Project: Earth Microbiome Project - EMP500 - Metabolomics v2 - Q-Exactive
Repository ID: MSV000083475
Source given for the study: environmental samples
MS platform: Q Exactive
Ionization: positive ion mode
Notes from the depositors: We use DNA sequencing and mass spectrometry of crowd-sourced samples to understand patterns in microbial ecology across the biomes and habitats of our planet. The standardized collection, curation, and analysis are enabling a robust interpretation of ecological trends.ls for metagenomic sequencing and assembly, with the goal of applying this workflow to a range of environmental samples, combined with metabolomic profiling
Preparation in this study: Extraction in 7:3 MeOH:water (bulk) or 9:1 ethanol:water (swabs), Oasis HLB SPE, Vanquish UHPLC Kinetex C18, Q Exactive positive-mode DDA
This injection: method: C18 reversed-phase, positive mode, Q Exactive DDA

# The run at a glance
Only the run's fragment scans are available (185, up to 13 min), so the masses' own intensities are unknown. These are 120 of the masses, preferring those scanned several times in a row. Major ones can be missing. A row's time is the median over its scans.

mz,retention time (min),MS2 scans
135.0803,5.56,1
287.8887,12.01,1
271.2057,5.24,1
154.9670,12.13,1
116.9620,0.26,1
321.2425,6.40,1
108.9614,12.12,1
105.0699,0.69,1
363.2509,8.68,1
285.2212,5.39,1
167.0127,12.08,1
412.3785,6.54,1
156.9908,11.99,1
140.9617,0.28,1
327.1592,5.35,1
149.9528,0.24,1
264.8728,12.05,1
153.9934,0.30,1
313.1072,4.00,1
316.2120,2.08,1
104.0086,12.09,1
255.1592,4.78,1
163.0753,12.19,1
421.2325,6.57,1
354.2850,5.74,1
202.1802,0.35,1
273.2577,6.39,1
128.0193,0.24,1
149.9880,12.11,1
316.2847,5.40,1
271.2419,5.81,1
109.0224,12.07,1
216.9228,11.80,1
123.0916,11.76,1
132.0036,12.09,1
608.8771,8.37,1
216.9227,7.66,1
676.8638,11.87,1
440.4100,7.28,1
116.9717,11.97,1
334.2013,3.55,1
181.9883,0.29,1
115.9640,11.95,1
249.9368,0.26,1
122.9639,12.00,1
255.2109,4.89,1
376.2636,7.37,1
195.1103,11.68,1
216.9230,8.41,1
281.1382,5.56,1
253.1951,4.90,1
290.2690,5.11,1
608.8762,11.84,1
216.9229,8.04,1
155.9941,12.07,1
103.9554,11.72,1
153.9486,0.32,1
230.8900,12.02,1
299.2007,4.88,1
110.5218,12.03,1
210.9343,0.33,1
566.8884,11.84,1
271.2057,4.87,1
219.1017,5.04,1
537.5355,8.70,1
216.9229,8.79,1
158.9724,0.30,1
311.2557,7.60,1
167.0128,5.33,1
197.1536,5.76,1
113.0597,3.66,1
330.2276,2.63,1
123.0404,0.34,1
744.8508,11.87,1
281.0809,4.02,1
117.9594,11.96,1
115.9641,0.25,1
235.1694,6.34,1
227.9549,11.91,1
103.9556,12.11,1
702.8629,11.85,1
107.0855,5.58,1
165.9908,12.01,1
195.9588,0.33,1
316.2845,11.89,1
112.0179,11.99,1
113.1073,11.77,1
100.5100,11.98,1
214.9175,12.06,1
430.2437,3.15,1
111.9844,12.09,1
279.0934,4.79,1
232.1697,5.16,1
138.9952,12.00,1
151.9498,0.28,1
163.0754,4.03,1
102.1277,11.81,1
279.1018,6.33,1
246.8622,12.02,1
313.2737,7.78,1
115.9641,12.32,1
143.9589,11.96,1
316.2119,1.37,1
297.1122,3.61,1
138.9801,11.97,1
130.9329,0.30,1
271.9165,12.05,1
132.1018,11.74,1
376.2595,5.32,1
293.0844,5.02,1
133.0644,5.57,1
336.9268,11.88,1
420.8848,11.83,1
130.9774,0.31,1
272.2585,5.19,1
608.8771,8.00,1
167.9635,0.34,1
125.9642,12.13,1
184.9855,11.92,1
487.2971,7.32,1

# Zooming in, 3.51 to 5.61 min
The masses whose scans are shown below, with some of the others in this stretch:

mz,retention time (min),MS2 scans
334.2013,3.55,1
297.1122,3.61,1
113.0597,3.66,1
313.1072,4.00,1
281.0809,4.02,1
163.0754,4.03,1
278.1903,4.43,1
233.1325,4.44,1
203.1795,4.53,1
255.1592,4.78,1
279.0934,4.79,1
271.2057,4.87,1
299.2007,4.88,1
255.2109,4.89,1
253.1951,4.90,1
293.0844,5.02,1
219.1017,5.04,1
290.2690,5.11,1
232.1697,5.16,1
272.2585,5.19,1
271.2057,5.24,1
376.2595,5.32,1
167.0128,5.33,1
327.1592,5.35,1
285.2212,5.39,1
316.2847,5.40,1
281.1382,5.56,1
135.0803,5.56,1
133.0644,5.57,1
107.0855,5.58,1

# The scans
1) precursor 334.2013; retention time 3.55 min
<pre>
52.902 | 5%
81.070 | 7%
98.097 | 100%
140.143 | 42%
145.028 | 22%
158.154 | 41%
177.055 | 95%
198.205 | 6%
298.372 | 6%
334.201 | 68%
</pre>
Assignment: Ion formula C19H28NO4+; adduct and structure open. Likely class: Cinnamic acids and derivatives.
Fragment ions: 81.070 C6H9+; 98.097 C6H12N+; 140.143 C9H18N+; 145.028 C9H5O2+; 158.154 C9H20NO+; 177.055 C10H9O3+; 334.201 precursor

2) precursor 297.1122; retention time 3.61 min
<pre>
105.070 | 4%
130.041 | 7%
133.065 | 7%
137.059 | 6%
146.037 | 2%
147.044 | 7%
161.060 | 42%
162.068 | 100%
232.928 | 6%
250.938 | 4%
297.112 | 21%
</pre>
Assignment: Likely formula C18H16O4 ([M+H]+, ion C18H17O4+).
Fragment ions: 105.070 C8H9+; 133.065 C9H9O+; 137.059 C8H9O2+; 147.044 C9H7O2+; 161.060 C10H9O2+; 162.068 C10H10O2+•; 297.112 precursor

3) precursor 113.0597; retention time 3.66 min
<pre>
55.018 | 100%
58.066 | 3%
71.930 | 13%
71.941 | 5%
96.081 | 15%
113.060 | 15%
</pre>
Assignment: Ion formula C6H9O2+; adduct and structure open.
Fragment ions: 55.018 C3H3O+ (loss of C3H6O); 113.060 precursor

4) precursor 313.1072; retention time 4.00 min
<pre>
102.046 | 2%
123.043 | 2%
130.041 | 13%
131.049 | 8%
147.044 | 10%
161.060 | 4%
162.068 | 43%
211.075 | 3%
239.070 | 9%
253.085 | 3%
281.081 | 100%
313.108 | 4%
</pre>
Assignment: Ion formula C18H17O5+; adduct and structure open.
Fragment ions: 130.041 C9H6O+•; 131.049 C9H7O+; 147.044 C9H7O2+; 161.060 C10H9O2+; 162.068 C10H10O2+•; 239.070 C15H11O3+ (loss of C3H6O2); 281.081 C17H13O4+ (loss of CH4O); 313.108 precursor

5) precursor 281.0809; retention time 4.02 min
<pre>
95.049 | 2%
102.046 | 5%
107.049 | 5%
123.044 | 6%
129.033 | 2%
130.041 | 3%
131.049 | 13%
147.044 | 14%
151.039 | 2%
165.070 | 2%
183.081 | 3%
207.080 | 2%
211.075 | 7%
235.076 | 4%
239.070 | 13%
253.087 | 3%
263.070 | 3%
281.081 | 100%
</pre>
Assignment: Ion formula C17H13O4+; adduct and structure open.
Fragment ions: 95.049 C6H7O+; 102.046 C8H6+•; 107.049 C7H7O+; 123.044 C7H7O2+; 129.033 C9H5O+; 130.041 C9H6O+•; 131.049 C9H7O+; 147.044 C9H7O2+; 151.039 C8H7O3+; 165.070 C13H9+; 183.081 C13H11O+ (loss of C4H2O3); 207.080 C15H11O+ (loss of C2H2O3); 211.075 C14H11O2+ (loss of C3H2O2); 235.076 C16H11O2+ (loss of CH2O2); 239.070 C15H11O3+ (loss of C2H2O); 253.087 C16H13O3+ (loss of CO); 263.070 C17H11O3+ (loss of H2O); 281.081 precursor

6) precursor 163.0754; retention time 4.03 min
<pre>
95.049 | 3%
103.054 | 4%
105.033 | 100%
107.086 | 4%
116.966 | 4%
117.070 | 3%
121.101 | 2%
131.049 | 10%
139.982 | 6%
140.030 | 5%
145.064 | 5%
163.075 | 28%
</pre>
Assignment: Ion formula C10H11O2+; adduct and structure open.
Fragment ions: 103.054 C8H7+ (loss of C2H4O2); 105.033 C7H5O+ (loss of C3H6O); 131.049 C9H7O+ (loss of CH4O); 145.064 C10H9O+ (loss of H2O); 163.075 precursor

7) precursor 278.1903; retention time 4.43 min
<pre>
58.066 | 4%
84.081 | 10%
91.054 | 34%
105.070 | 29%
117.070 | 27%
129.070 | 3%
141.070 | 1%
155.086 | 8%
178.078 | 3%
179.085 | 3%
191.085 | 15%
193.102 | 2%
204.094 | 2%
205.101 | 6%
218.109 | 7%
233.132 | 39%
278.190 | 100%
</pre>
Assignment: [M+H]+ of Amitriptyline (C20H23N); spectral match. C1Cc2ccccc2C(=CCCN(C)C)c2ccccc21. Compound class: Benzenoids / Dibenzocycloheptenes.
Fragment ions: 58.066 C3H8N+ dimethyliminium; 84.081 C5H10N+; 91.054 C7H7+ benzyl/tropylium; 105.070 C8H9+; 117.070 C9H9+; 129.070 C10H9+; 141.070 C11H9+; 155.086 C12H11+; 179.085 C14H11+ (loss of C6H13N); 191.085 C15H11+ (loss of C5H13N); 193.102 C15H13+ (loss of C5H11N); 205.101 C16H13+ (piece *C=C1c2ccccc2CCc2ccccc21); 218.109 C17H14+•; 233.132 C18H17+ (loss of C2H7N); 278.190 precursor

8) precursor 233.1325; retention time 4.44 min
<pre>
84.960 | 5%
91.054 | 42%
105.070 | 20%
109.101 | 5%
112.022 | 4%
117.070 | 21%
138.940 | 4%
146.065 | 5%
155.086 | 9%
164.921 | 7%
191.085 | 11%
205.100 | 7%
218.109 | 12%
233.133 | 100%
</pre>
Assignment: Ion formula C18H17+; adduct and structure open.
Fragment ions: 91.054 C7H7+; 105.070 C8H9+; 117.070 C9H9+; 155.086 C12H11+ (loss of C6H6); 191.085 C15H11+ (loss of C3H6); 218.109 C17H14+•; 233.133 precursor

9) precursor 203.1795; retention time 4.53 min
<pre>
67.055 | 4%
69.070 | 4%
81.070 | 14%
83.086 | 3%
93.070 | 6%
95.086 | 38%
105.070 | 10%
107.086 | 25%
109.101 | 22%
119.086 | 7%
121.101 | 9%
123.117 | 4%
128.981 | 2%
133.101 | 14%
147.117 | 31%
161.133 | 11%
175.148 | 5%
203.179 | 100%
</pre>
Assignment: Ion formula C15H23+; adduct and structure open.
Fragment ions: 67.055 C5H7+; 69.070 C5H9+; 81.070 C6H9+; 83.086 C6H11+; 93.070 C7H9+; 95.086 C7H11+; 105.070 C8H9+ (loss of C7H14); 107.086 C8H11+ (loss of C7H12); 109.101 C8H13+ (loss of C7H10); 119.086 C9H11+ (loss of C6H12); 121.101 C9H13+ (loss of C6H10); 123.117 C9H15+ (loss of C6H8); 133.101 C10H13+ (loss of C5H10); 147.117 C11H15+ (loss of C4H8); 161.133 C12H17+ (loss of C3H6); 175.148 C13H19+ (loss of C2H4); 203.179 precursor

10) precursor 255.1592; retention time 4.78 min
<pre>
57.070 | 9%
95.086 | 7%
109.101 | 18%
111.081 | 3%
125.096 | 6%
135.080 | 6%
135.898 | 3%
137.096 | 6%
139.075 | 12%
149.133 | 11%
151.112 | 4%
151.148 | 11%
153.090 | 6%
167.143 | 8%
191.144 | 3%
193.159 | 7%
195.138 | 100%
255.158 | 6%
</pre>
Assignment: Likely formula C14H22O4 ([M+H]+, ion C14H23O4+).
Fragment ions: 57.070 C4H9+; 95.086 C7H11+; 109.101 C8H13+; 125.096 C8H13O+; 135.080 C9H11O+; 137.096 C9H13O+; 139.075 C8H11O2+; 149.133 C11H17+; 151.148 C11H19+; 153.090 C9H13O2+; 167.143 C11H19O+ (loss of C3H4O3); 193.159 C13H21O+ (loss of CH2O3); 195.138 C12H19O2+ (loss of C2H4O2); 255.158 precursor

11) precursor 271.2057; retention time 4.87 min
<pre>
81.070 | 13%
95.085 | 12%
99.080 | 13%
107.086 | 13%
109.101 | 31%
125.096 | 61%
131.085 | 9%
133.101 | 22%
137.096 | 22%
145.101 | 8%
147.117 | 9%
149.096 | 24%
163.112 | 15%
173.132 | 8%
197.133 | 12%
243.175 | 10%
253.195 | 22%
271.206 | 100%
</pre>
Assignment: Ion formula C19H27O+; adduct and structure open.
Fragment ions: 81.070 C6H9+; 95.085 C7H11+; 99.080 C6H11O+; 107.086 C8H11+; 109.101 C8H13+; 125.096 C8H13O+; 131.085 C10H11+; 133.101 C10H13+; 137.096 C9H13O+; 145.101 C11H13+; 147.117 C11H15+; 149.096 C10H13O+; 163.112 C11H15O+; 173.132 C13H17+ (loss of C6H10O); 197.133 C15H17+ (loss of C4H10O); 243.175 C17H23O+ (loss of C2H4); 253.195 C19H25+ (loss of H2O); 271.206 precursor

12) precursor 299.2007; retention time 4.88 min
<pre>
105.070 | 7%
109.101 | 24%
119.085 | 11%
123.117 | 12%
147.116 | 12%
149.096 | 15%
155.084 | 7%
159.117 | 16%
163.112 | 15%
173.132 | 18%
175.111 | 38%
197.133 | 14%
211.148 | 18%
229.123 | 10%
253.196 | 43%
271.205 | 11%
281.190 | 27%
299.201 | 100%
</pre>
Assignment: Ion formula C20H27O2+; adduct and structure open.
Fragment ions: 105.070 C8H9+; 109.101 C8H13+; 119.085 C9H11+; 123.117 C9H15+; 147.116 C11H15+; 149.096 C10H13O+; 159.117 C12H15+; 163.112 C11H15O+; 173.132 C13H17+; 175.111 C12H15O+; 197.133 C15H17+; 211.148 C16H19+ (loss of C4H8O2); 229.123 C15H17O2+ (loss of C5H10); 253.196 C19H25+ (loss of CH2O2); 271.205 C19H27O+ (loss of CO); 281.190 C20H25O+ (loss of H2O); 299.201 precursor

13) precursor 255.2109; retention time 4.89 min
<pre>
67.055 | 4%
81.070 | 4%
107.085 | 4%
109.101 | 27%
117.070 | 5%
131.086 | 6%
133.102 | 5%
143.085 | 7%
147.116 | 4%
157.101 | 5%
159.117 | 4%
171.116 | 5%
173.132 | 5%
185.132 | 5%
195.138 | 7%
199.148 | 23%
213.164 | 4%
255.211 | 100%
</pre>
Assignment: Ion formula C19H27+; adduct and structure open.
Fragment ions: 67.055 C5H7+; 81.070 C6H9+; 107.085 C8H11+; 109.101 C8H13+; 117.070 C9H9+; 131.086 C10H11+; 133.102 C10H13+; 143.085 C11H11+; 147.116 C11H15+; 157.101 C12H13+ (loss of C7H14); 159.117 C12H15+ (loss of C7H12); 171.116 C13H15+ (loss of C6H12); 173.132 C13H17+ (loss of C6H10); 185.132 C14H17+ (loss of C5H10); 199.148 C15H19+ (loss of C4H8); 213.164 C16H21+ (loss of C3H6); 255.211 precursor

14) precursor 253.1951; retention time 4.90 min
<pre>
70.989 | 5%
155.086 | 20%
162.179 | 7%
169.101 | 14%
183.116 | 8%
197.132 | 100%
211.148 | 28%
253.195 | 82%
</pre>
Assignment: Ion formula C19H25+; adduct and structure open.
Fragment ions: 155.086 C12H11+ (loss of C7H14); 169.101 C13H13+ (loss of C6H12); 183.116 C14H15+ (loss of C5H10); 197.132 C15H17+ (loss of C4H8); 211.148 C16H19+ (loss of C3H6); 253.195 precursor

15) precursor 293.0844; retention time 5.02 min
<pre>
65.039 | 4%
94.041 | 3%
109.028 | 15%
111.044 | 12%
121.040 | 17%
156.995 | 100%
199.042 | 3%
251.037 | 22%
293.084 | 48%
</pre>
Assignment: [M+H]+ of C15H16O4S: 4-((4-Isopropoxyphenyl)sulfonyl)phenol, CC(C)Oc1ccc(S(=O)(=O)c2ccc(O)cc2)cc1.
Structure candidates for C15H16O4S [M+H]+, most likely first: 4-((4-Isopropoxyphenyl)sulfonyl)phenol, CC(C)Oc1ccc(S(=O)(=O)c2ccc(O)cc2)cc1 (0.91); something else (0.09)
Fragment ions: 109.028 C6H5O2+; 111.044 C6H7O2+; 156.995 C6H5O3S+ (piece *S(=O)(=O)c1ccc(O)cc1); 251.037 C12H11O4S+ (loss of C3H6); 293.084 precursor

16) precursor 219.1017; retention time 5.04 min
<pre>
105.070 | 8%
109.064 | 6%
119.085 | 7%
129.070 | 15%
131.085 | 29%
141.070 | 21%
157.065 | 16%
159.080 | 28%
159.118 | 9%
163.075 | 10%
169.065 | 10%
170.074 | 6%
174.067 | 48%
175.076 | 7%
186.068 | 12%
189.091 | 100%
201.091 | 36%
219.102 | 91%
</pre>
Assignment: Ion formula C13H15O3+; adduct and structure open.
Fragment ions: 105.070 C8H9+; 109.064 C7H9O+; 119.085 C9H11+; 129.070 C10H9+ (loss of C3H6O3); 131.085 C10H11+ (loss of C3H4O3); 141.070 C11H9+ (loss of C2H6O3); 157.065 C11H9O+ (loss of C2H6O2); 159.080 C11H11O+ (loss of C2H4O2); 163.075 C10H11O2+ (loss of C3H4O); 169.065 C12H9O+; 174.067 C11H10O2+•; 175.076 C11H11O2+ (loss of C2H4O); 186.068 C12H10O2+•; 189.091 C12H13O2+ (loss of CH2O); 201.091 C13H13O2+ (loss of H2O); 219.102 precursor

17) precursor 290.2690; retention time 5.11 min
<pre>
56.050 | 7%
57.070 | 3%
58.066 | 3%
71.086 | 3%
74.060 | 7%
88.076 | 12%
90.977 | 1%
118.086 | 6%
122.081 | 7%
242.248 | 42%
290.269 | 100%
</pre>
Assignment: Ion formula C16H36NO3+; adduct and structure open.
Fragment ions: 56.050 C3H6N+; 57.070 C4H9+; 58.066 C3H8N+; 71.086 C5H11+; 74.060 C3H8NO+; 88.076 C4H10NO+; 118.086 C5H12NO2+; 122.081 C4H12NO3+; 242.248 C15H32NO+ (loss of CH4O2); 290.269 precursor

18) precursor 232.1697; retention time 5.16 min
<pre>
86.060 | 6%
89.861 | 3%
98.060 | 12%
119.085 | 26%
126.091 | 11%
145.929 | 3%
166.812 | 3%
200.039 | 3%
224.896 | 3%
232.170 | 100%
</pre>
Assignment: Likely formula C15H21NO ([M+H]+, ion C15H22NO+).
Fragment ions: 86.060 C4H8NO+; 98.060 C5H8NO+; 119.085 C9H11+; 126.091 C7H12NO+; 232.170 precursor

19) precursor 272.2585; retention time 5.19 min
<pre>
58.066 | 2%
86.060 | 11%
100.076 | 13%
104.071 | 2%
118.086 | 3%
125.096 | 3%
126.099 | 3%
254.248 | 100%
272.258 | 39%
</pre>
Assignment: Likely formula C16H33NO2 ([M+H]+, ion C16H34NO2+).
Structure candidates for C16H33NO2 [M+H]+, most likely first: CCCCCCCCCCCCN1CCOC(O)C1 (in silico) (0.11); something else (0.89)
Fragment ions: 86.060 C4H8NO+; 100.076 C5H10NO+; 254.248 C16H32NO+ (loss of H2O); 272.258 precursor

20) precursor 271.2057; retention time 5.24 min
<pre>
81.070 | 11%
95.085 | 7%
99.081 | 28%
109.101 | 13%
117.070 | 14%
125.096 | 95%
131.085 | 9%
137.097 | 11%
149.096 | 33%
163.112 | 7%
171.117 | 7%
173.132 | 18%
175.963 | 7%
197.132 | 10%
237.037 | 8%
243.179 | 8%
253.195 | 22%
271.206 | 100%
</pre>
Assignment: Ion formula C19H27O+; adduct and structure open.
Fragment ions: 81.070 C6H9+; 95.085 C7H11+; 99.081 C6H11O+; 109.101 C8H13+; 117.070 C9H9+; 125.096 C8H13O+; 131.085 C10H11+; 137.097 C9H13O+; 149.096 C10H13O+; 163.112 C11H15O+; 171.117 C13H15+; 173.132 C13H17+ (loss of C6H10O); 197.132 C15H17+ (loss of C4H10O); 253.195 C19H25+ (loss of H2O); 271.206 precursor

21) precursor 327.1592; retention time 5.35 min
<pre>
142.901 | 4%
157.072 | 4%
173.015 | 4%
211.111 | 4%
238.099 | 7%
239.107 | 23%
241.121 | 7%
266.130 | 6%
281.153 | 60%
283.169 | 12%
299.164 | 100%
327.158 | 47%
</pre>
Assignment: Ion formula C20H23O4+; adduct and structure open.
Structure candidates for C20H22O4 [M+H]+, most likely first: triptonolide, CC(C)c1ccc2c(c1O)C(=O)CC1C3=C(CCC21C)C(=O)OC3 (0.24); CC(C)C1=CC2=CC3OC(=O)C4(C)CCC=C(C2=C(O)C1=O)C34C (0.11); CC(C)c1cc2c(cc1O)C1(C)CCCC3(C)C(=O)OC(=C31)C2=O (0.09); Triptoquinonide, CC(C)C1=CC(=O)C2=C(CCC3C4=C(CCC23C)C(=O)OC4)C1=O (0.05); something else (0.51)
Fragment ions: 239.107 C16H15O2+ (loss of C4H8O2); 241.121 C16H17O2+ (loss of C4H6O2); 281.153 C19H21O2+ (loss of CH2O2); 283.169 C19H23O2+ (loss of CO2); 299.164 C19H23O3+ (loss of CO); 327.158 precursor

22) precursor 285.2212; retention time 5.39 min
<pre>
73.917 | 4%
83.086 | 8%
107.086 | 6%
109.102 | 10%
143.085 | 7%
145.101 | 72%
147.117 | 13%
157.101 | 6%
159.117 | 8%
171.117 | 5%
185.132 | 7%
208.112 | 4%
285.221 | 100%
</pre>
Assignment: Ion formula C20H29O+; adduct and structure open.
Fragment ions: 83.086 C6H11+; 107.086 C8H11+; 109.102 C8H13+; 143.085 C11H11+; 145.101 C11H13+; 147.117 C11H15+; 157.101 C12H13+; 159.117 C12H15+; 171.117 C13H15+; 185.132 C14H17+; 285.221 precursor

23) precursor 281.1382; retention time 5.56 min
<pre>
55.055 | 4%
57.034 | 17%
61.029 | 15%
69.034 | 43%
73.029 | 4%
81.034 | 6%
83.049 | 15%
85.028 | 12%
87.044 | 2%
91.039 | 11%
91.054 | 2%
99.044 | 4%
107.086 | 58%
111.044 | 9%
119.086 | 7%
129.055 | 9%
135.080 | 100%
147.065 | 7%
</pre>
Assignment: Ion formula C15H21O5+; adduct and structure open.
Structure candidates for C15H22O6 [M+H-H2O]+, most likely first: Cc1ccc(C2OC(CO)C(O)C(C(O)CO)O2)cc1C (0.27); Cc1ccc(C2OCC(O)C(C(O)C(O)CO)O2)cc1C (0.09); Cc1ccc(C2OCC(O)C(C(O)C(O)CO)O2)c(C)c1 (0.07); something else (0.57)
Fragment ions: 55.055 C4H7+; 57.034 C3H5O+; 61.029 C2H5O2+; 69.034 C4H5O+; 81.034 C5H5O+; 83.049 C5H7O+; 85.028 C4H5O2+; 91.039 C3H7O3+; 107.086 C8H11+; 111.044 C6H7O2+; 119.086 C9H11+; 129.055 C6H9O3+; 135.080 C9H11O+; 147.065 C6H11O4+

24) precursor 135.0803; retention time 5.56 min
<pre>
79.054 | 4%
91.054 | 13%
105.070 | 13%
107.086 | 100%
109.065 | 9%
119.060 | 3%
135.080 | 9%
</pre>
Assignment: Ion formula C9H11O+; adduct and structure open. Likely class: Benzene and substituted derivatives.
Fragment ions: 91.054 C7H7+ (loss of C2H4O); 105.070 C8H9+ (loss of CH2O); 107.086 C8H11+ (loss of CO); 109.065 C7H9O+ (loss of C2H2); 135.080 precursor

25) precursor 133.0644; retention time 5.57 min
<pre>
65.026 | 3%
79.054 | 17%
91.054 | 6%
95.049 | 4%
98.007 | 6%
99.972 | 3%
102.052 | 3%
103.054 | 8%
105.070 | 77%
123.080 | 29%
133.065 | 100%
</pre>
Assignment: Ion formula C9H9O+; adduct and structure open. Likely class: Benzene and substituted derivatives.
Fragment ions: 79.054 C6H7+ (loss of C3H2O); 91.054 C7H7+ (loss of C2H2O); 95.049 C6H7O+ (loss of C3H2); 103.054 C8H7+ (loss of CH2O); 105.070 C8H9+ (loss of CO); 133.065 precursor

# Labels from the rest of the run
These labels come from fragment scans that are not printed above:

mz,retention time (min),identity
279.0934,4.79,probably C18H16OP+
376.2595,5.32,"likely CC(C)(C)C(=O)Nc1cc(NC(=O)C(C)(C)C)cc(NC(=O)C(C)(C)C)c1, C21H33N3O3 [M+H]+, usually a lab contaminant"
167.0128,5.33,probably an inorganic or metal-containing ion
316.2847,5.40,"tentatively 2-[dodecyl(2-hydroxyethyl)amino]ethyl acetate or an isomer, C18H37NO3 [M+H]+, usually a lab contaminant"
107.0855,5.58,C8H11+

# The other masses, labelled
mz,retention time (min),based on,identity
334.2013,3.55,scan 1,C19H28NO4+
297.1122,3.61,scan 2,probably C18H16O4 [M+H]+
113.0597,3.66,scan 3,C6H9O2+
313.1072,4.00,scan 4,C18H17O5+
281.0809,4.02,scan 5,C17H13O4+
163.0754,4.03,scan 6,C10H11O2+
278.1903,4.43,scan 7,"putatively Amitriptyline, C20H23N [M+H]+"
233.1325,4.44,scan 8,C18H17+
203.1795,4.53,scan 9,C15H23+
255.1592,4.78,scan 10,probably C14H22O4 [M+H]+
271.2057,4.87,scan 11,C19H27O+
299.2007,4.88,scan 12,C20H27O2+
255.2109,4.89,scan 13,C19H27+
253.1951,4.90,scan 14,C19H25+
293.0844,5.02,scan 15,"4-((4-Isopropoxyphenyl)sulfonyl)phenol, C15H16O4S [M+H]+, usually a lab contaminant"
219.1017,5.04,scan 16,C13H15O3+
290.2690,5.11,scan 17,C16H36NO3+
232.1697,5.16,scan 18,probably C15H21NO [M+H]+
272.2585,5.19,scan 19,probably C16H33NO2 [M+H]+
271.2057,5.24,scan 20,C19H27O+
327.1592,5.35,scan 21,C20H23O4+
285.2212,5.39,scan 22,C20H29O+
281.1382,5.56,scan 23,C15H21O5+
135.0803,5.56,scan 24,C9H11O+
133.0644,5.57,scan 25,C9H9O+